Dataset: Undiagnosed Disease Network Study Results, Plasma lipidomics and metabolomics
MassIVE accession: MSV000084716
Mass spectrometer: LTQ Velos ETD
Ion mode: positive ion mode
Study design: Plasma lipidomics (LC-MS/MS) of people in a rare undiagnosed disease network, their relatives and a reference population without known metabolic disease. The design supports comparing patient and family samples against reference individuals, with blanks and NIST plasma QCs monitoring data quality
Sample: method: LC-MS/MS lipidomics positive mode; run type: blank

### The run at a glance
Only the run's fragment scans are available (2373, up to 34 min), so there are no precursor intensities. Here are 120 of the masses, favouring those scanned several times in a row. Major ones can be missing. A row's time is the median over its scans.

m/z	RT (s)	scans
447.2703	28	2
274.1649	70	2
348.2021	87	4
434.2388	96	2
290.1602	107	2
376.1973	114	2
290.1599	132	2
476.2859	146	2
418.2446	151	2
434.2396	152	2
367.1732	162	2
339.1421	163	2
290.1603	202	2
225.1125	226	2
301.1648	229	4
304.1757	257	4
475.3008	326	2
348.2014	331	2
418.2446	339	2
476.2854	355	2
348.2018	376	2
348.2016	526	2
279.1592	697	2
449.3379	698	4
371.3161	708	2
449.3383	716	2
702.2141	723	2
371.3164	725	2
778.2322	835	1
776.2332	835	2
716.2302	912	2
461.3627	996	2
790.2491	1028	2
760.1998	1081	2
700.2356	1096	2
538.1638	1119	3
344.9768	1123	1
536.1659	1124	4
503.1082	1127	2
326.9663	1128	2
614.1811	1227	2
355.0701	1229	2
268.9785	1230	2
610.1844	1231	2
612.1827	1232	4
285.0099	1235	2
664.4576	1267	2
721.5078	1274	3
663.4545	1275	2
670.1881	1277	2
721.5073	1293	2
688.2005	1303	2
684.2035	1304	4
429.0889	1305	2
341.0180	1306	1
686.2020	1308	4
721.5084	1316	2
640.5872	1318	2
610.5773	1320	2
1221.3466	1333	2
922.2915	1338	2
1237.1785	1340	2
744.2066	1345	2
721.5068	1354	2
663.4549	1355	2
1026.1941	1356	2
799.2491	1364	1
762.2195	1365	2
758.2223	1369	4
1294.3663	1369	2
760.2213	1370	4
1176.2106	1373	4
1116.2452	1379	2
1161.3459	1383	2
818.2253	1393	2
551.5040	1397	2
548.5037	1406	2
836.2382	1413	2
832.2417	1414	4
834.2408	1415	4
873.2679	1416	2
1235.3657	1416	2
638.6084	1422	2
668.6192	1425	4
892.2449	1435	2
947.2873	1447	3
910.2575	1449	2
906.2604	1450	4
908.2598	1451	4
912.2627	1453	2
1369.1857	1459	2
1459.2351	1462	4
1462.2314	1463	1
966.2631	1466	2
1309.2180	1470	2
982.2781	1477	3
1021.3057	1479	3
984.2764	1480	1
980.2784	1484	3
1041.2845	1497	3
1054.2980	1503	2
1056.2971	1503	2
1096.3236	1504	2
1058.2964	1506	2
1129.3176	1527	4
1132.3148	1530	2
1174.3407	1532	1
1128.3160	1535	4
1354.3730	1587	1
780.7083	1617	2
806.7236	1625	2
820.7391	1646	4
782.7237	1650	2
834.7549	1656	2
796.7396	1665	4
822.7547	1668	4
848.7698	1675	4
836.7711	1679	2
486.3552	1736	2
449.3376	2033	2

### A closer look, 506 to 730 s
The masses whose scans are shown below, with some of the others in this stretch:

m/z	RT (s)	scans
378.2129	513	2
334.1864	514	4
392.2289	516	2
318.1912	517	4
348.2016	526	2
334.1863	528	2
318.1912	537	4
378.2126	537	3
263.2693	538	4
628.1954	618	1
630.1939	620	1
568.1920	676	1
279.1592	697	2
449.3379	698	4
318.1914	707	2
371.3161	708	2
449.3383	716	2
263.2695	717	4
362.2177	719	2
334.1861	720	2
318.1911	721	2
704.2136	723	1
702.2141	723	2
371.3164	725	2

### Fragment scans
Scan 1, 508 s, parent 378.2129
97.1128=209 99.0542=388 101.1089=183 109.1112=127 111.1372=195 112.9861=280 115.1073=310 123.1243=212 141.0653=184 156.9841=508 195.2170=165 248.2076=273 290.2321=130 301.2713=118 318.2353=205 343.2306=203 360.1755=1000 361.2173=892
Best ion formula, uncertain: C17H32NO8+. This scan alone may not settle the call.

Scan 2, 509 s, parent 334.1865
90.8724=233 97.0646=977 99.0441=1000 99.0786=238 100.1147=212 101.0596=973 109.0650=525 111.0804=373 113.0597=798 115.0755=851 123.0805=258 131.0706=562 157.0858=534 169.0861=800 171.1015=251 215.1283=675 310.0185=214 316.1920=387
Best ion formula, uncertain: C15H28NO7+. This spectrum alone may not be enough to confirm it. (p = 0.82).
Annotated peaks: 97.0646: C6H9O+; 99.0441: C5H7O2+; 101.0596: C5H9O2+; 109.0650: C7H9O+; 111.0804: C7H11O+; 113.0597: C6H9O2+; 115.0755: C6H11O2+; 123.0805: C8H11O+; 131.0706: C6H11O3+; 157.0858: C8H13O3+; 169.0861: C9H13O3+; 171.1015: C9H15O3+; 215.1283: C11H19O4+

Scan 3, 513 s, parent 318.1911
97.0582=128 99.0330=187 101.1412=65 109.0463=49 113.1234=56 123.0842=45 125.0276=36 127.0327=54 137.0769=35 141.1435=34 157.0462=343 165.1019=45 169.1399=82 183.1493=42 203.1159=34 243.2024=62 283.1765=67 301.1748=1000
Ion formula C15H28NO6+; adduct and structure open. This scan alone may not settle the call. Much of the strong signal is not assigned to this ion.

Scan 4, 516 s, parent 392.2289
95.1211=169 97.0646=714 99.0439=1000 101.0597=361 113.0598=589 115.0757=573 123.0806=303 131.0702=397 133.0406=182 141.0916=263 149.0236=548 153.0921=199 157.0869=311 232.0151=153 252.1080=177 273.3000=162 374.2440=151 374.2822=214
Best ion formula, uncertain: C18H34NO8+. (p = 0.64).
Annotated peaks: 97.0646: C6H9O+; 99.0439: C5H7O2+; 101.0597: C5H9O2+; 113.0598: C6H9O2+; 115.0757: C6H11O2+; 123.0806: C8H11O+; 131.0702: C6H11O3+; 141.0916: C8H13O2+; 149.0236: C8H5O3+; 153.0921: C9H13O2+; 157.0869: C8H13O3+; 252.1080: C9H18NO7+

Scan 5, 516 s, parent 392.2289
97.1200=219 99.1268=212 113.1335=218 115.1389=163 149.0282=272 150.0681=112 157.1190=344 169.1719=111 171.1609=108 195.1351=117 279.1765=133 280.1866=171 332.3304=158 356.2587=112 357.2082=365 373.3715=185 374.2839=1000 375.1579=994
Best ion formula, uncertain: C18H34NO8+. This scan alone may not settle the call.

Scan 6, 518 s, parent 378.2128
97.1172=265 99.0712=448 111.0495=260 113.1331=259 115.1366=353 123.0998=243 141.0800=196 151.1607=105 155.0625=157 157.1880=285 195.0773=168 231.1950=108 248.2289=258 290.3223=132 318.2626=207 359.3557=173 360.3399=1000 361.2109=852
Best ion formula, uncertain: C17H32NO8+. This scan alone may not settle the call.

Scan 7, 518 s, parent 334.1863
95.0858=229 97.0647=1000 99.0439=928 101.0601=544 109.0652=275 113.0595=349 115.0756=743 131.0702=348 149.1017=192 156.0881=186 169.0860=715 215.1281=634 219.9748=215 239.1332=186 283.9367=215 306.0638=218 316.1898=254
Best ion formula, uncertain: C15H28NO7+. This spectrum alone may not be enough to confirm it. (p = 0.82).
Annotated peaks: 95.0858: C7H11+; 97.0647: C6H9O+; 99.0439: C5H7O2+; 101.0601: C5H9O2+; 109.0652: C7H9O+; 113.0595: C6H9O2+; 115.0756: C6H11O2+; 131.0702: C6H11O3+; 169.0860: C9H13O3+; 215.1281: C11H19O4+

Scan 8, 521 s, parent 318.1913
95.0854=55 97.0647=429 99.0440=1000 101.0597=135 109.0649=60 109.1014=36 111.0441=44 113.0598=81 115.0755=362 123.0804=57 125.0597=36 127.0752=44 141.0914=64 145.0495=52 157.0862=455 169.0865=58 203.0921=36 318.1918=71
C15H28NO6+; most likely C15H24O6 as [M+NH4]+. No structure assigned. (p = 0.87).
Ranked candidates for C15H24O6 [M+NH4]+: CC=COC1C(C2COC(C)(C)O2)OC2OC(C)(C)OC21, p=0.11; not listed, p=0.89
Annotated peaks: 95.0854: C7H11+; 97.0647: C6H9O+; 99.0440: C5H7O2+; 101.0597: C5H9O2+; 109.0649: C7H9O+; 111.0441: C6H7O2+; 113.0598: C6H9O2+; 115.0755: C6H11O2+; 123.0804: C8H11O+; 127.0752: C7H11O2+; 141.0914: C8H13O2+; 145.0495: C6H9O4+; 157.0862: C8H13O3+; 169.0865: C9H13O3+; 318.1918: C15H28NO6+ precursor

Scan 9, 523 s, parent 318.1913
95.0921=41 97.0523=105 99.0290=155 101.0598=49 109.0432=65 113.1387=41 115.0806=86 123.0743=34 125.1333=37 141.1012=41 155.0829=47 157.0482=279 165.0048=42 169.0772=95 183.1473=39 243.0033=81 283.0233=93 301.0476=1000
Ion formula C15H28NO6+; adduct and structure open. This scan alone may not settle the call. Much of the strong signal is not assigned to this ion.

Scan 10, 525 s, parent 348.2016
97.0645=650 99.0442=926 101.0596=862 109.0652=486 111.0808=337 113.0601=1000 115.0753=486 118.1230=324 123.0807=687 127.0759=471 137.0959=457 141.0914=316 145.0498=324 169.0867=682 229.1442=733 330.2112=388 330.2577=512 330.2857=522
Formula candidates: C16H30NO7+ 0.52. If C16H30NO7+: assigned ions: 229.1442 C12H21O4+, 169.0867 C9H13O3+, 145.0498 C6H9O4+, 141.0914 C8H13O2+, 137.0959 C9H13O+, 127.0759 C7H11O2+, 123.0807 C8H11O+, 115.0753 C6H11O2+, 113.0601 C6H9O2+, 111.0808 C7H11O+, 109.0652 C7H9O+, 101.0596 C5H9O2+, 99.0442 C5H7O2+, 97.0645 C6H9O+.

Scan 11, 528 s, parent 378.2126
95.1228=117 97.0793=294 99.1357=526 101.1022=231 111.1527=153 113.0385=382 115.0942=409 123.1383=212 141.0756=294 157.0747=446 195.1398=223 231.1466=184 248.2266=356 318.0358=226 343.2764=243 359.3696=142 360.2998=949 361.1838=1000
Best ion formula, uncertain: C17H32NO8+. This scan alone may not settle the call.

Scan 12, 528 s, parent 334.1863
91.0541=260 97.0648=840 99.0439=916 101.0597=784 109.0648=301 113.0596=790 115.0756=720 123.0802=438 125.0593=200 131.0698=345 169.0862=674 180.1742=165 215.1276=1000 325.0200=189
Best ion formula, uncertain: C15H28NO7+. This spectrum alone may not be enough to confirm it. (p = 0.82).
Annotated peaks: 91.0541: C7H7+; 97.0648: C6H9O+; 99.0439: C5H7O2+; 101.0597: C5H9O2+; 109.0648: C7H9O+; 113.0596: C6H9O2+; 115.0756: C6H11O2+; 123.0802: C8H11O+; 125.0593: C7H9O2+; 131.0698: C6H11O3+; 169.0862: C9H13O3+; 180.1742: C12H22N+; 215.1276: C11H19O4+

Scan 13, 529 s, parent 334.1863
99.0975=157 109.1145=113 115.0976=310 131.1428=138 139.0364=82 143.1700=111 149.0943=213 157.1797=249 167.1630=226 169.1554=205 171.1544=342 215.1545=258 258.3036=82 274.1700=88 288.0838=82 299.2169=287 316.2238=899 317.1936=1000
Fragments with one fitting formula: 131.1428 C8H19O+, 115.0976 C4H11N4+.

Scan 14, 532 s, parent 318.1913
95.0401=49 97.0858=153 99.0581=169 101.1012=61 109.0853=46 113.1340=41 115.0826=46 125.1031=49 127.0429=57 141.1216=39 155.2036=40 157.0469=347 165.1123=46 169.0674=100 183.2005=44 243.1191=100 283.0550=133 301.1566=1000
Ion formula C15H28NO6+; adduct and structure open. This scan alone may not settle the call. Much of the strong signal is not assigned to this ion.

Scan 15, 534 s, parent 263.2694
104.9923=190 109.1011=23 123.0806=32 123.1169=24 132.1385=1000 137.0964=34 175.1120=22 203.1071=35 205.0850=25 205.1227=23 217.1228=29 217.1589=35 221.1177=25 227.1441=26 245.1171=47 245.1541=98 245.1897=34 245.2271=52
Best ion formula, uncertain: C14H35N2O2+. (p = 0.74).
Annotated peaks: 132.1385: C7H18NO+

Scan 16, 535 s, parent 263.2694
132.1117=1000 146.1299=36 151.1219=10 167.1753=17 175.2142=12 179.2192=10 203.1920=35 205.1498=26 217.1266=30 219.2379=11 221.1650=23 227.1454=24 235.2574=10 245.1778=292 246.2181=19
Best ion formula, uncertain: C14H35N2O2+. This scan alone may not settle the call. Much of the strong signal is not assigned to this ion.

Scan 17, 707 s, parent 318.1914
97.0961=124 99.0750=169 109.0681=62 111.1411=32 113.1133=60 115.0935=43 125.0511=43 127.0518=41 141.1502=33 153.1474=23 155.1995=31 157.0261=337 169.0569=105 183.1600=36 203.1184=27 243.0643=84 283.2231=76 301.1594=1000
Ion formula C15H28NO6+; adduct and structure open. This scan alone may not settle the call. Much of the strong signal is not assigned to this ion.

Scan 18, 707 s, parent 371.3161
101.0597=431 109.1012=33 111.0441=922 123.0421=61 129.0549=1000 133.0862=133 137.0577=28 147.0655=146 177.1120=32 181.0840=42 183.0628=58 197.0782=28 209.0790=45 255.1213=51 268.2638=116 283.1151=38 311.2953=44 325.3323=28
[M+H]+ of C22H42O4; best candidate, uncertain: Di(2-ethylhexyl) adipate, CCCCC(CC)COC(=O)CCCCC(=O)OCC(CC)CCCC. (p = 0.67). Class: Fatty Acyls.
Ranked candidates for C22H42O4 [M+H]+: Di(2-ethylhexyl) adipate, CCCCC(CC)COC(=O)CCCCC(=O)OCC(CC)CCCC, p=0.67; Dioctyl adipate, CCCCCCCCOC(=O)CCCCC(=O)OCCCCCCCC, p=0.11; not listed, p=0.22
Annotated peaks: 101.0597: C5H9O2+; 111.0441: C6H7O2+; 129.0549: C6H9O3+; 147.0655: C6H11O4+; 311.2953: C20H39O2+ (C2H4O2 lost)

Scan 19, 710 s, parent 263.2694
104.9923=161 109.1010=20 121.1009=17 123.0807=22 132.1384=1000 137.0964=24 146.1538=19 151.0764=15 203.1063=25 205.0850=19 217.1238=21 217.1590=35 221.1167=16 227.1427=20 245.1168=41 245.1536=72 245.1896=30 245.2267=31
Best ion formula, uncertain: C14H35N2O2+. (p = 0.74).
Annotated peaks: 132.1384: C7H18NO+

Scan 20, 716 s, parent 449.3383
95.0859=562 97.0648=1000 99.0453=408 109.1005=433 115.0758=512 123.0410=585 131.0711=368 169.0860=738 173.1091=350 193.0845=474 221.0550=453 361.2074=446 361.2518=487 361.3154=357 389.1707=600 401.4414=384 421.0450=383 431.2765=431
Best ion formula, uncertain: C26H45N2O4+. This scan alone may not settle the call.

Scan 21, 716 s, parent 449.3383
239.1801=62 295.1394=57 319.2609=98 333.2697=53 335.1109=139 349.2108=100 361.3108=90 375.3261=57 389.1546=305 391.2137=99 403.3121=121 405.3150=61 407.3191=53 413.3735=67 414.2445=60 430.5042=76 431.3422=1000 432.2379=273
Best ion formula, uncertain: C26H45N2O4+. This scan alone may not settle the call.

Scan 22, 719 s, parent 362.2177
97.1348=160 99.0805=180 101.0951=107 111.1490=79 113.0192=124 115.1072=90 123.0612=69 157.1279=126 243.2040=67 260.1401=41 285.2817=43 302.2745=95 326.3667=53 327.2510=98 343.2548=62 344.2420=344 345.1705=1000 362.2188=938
Ion formula C17H32NO7+; adduct and structure open. This scan alone may not settle the call.

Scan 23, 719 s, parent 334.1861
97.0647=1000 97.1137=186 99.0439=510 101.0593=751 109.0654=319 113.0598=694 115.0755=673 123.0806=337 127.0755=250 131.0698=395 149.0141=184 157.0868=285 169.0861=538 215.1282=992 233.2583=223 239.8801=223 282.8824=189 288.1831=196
C15H28NO7+; most likely C15H24O7 as [M+NH4]+. No structure assigned. This scan alone may not settle the call. (p = 0.75).
Annotated peaks: 97.0647: C6H9O+; 99.0439: C5H7O2+; 101.0593: C5H9O2+; 109.0654: C7H9O+; 113.0598: C6H9O2+; 115.0755: C6H11O2+; 123.0806: C8H11O+; 127.0755: C7H11O2+; 131.0698: C6H11O3+; 157.0868: C8H13O3+; 169.0861: C9H13O3+; 215.1282: C11H19O4+

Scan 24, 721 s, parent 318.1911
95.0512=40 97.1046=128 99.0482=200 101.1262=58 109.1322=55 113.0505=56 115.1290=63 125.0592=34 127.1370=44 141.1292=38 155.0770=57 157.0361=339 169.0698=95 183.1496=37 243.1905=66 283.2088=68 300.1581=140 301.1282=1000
Ion formula C15H28NO6+; adduct and structure open. This scan alone may not settle the call. Much of the strong signal is not assigned to this ion.

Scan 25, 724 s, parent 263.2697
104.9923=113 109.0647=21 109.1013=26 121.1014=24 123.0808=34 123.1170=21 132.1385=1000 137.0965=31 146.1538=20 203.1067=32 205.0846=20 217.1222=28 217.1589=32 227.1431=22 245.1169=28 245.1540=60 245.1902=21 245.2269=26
Best ion formula, uncertain: C14H35N2O2+. (p = 0.74).
Annotated peaks: 132.1385: C7H18NO+

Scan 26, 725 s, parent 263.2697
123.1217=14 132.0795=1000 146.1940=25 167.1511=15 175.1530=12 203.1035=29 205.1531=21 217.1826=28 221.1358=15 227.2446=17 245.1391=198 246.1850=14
Best ion formula, uncertain: C14H35N2O2+. This scan alone may not settle the call.

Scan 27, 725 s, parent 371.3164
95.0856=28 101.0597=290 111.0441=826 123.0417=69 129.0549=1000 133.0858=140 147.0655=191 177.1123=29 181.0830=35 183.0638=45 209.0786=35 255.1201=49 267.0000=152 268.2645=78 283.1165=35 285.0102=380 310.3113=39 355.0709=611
Best ion formula, uncertain: C22H43O4+. This scan alone may not settle the call. (p = 0.78).
Annotated peaks: 101.0597: C5H9O2+; 111.0441: C6H7O2+; 129.0549: C6H9O3+; 147.0655: C6H11O4+

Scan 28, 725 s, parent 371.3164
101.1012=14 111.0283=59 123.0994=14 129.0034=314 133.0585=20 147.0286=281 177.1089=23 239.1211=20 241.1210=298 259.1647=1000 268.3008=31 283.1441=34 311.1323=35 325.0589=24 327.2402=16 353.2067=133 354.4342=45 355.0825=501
Ion formula C22H43O4+; adduct and structure open. This scan alone may not settle the call. Much of the strong signal is not assigned to this ion.

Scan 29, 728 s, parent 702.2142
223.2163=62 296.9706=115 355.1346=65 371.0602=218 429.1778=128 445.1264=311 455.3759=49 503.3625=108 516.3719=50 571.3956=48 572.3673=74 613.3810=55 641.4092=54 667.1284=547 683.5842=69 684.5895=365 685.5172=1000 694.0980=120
Reads as siloxane background ion. This scan alone may not settle the call. (p = 0.93)

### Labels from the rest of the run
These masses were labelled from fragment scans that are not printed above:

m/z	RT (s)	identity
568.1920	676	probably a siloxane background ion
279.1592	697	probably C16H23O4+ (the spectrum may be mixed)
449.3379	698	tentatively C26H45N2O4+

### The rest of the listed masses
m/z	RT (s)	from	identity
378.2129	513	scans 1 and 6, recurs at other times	tentatively C17H32NO8+ (perhaps background, or a peak's tail)
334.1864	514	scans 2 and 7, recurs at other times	tentatively C15H28NO7+ (perhaps background, or a peak's tail)
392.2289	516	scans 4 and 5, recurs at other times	tentatively C18H34NO8+ (perhaps background, or a peak's tail)
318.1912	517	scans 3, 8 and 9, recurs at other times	probably C15H24O6 [M+NH4]+ (perhaps background, or a peak's tail)
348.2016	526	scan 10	unknown
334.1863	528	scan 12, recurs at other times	tentatively C15H28NO7+ (perhaps background, or a peak's tail)
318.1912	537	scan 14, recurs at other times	probably C15H28NO6+ (the spectrum may be mixed) (perhaps background, or a peak's tail)
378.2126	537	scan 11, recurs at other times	tentatively C17H32NO8+ (perhaps background, or a peak's tail)
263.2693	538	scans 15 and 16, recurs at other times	tentatively C14H35N2O2+ (perhaps background, or a peak's tail)
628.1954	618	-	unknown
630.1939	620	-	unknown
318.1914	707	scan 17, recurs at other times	probably C15H28NO6+ (the spectrum may be mixed) (perhaps background, or a peak's tail)
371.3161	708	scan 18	tentatively Di(2-ethylhexyl) adipate, C22H42O4 [M+H]+, usually a lab contaminant
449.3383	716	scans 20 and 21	tentatively C26H45N2O4+
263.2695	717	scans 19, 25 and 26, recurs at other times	tentatively C14H35N2O2+ (perhaps background, or a peak's tail)
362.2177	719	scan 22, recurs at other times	probably C17H32NO7+ (perhaps background, or a peak's tail)
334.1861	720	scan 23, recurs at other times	probably C15H24O7 [M+NH4]+ (perhaps background, or a peak's tail)
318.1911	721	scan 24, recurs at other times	probably C15H28NO6+ (the spectrum may be mixed) (perhaps background, or a peak's tail)
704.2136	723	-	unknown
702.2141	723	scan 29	probably a siloxane background ion
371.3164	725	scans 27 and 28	tentatively C22H43O4+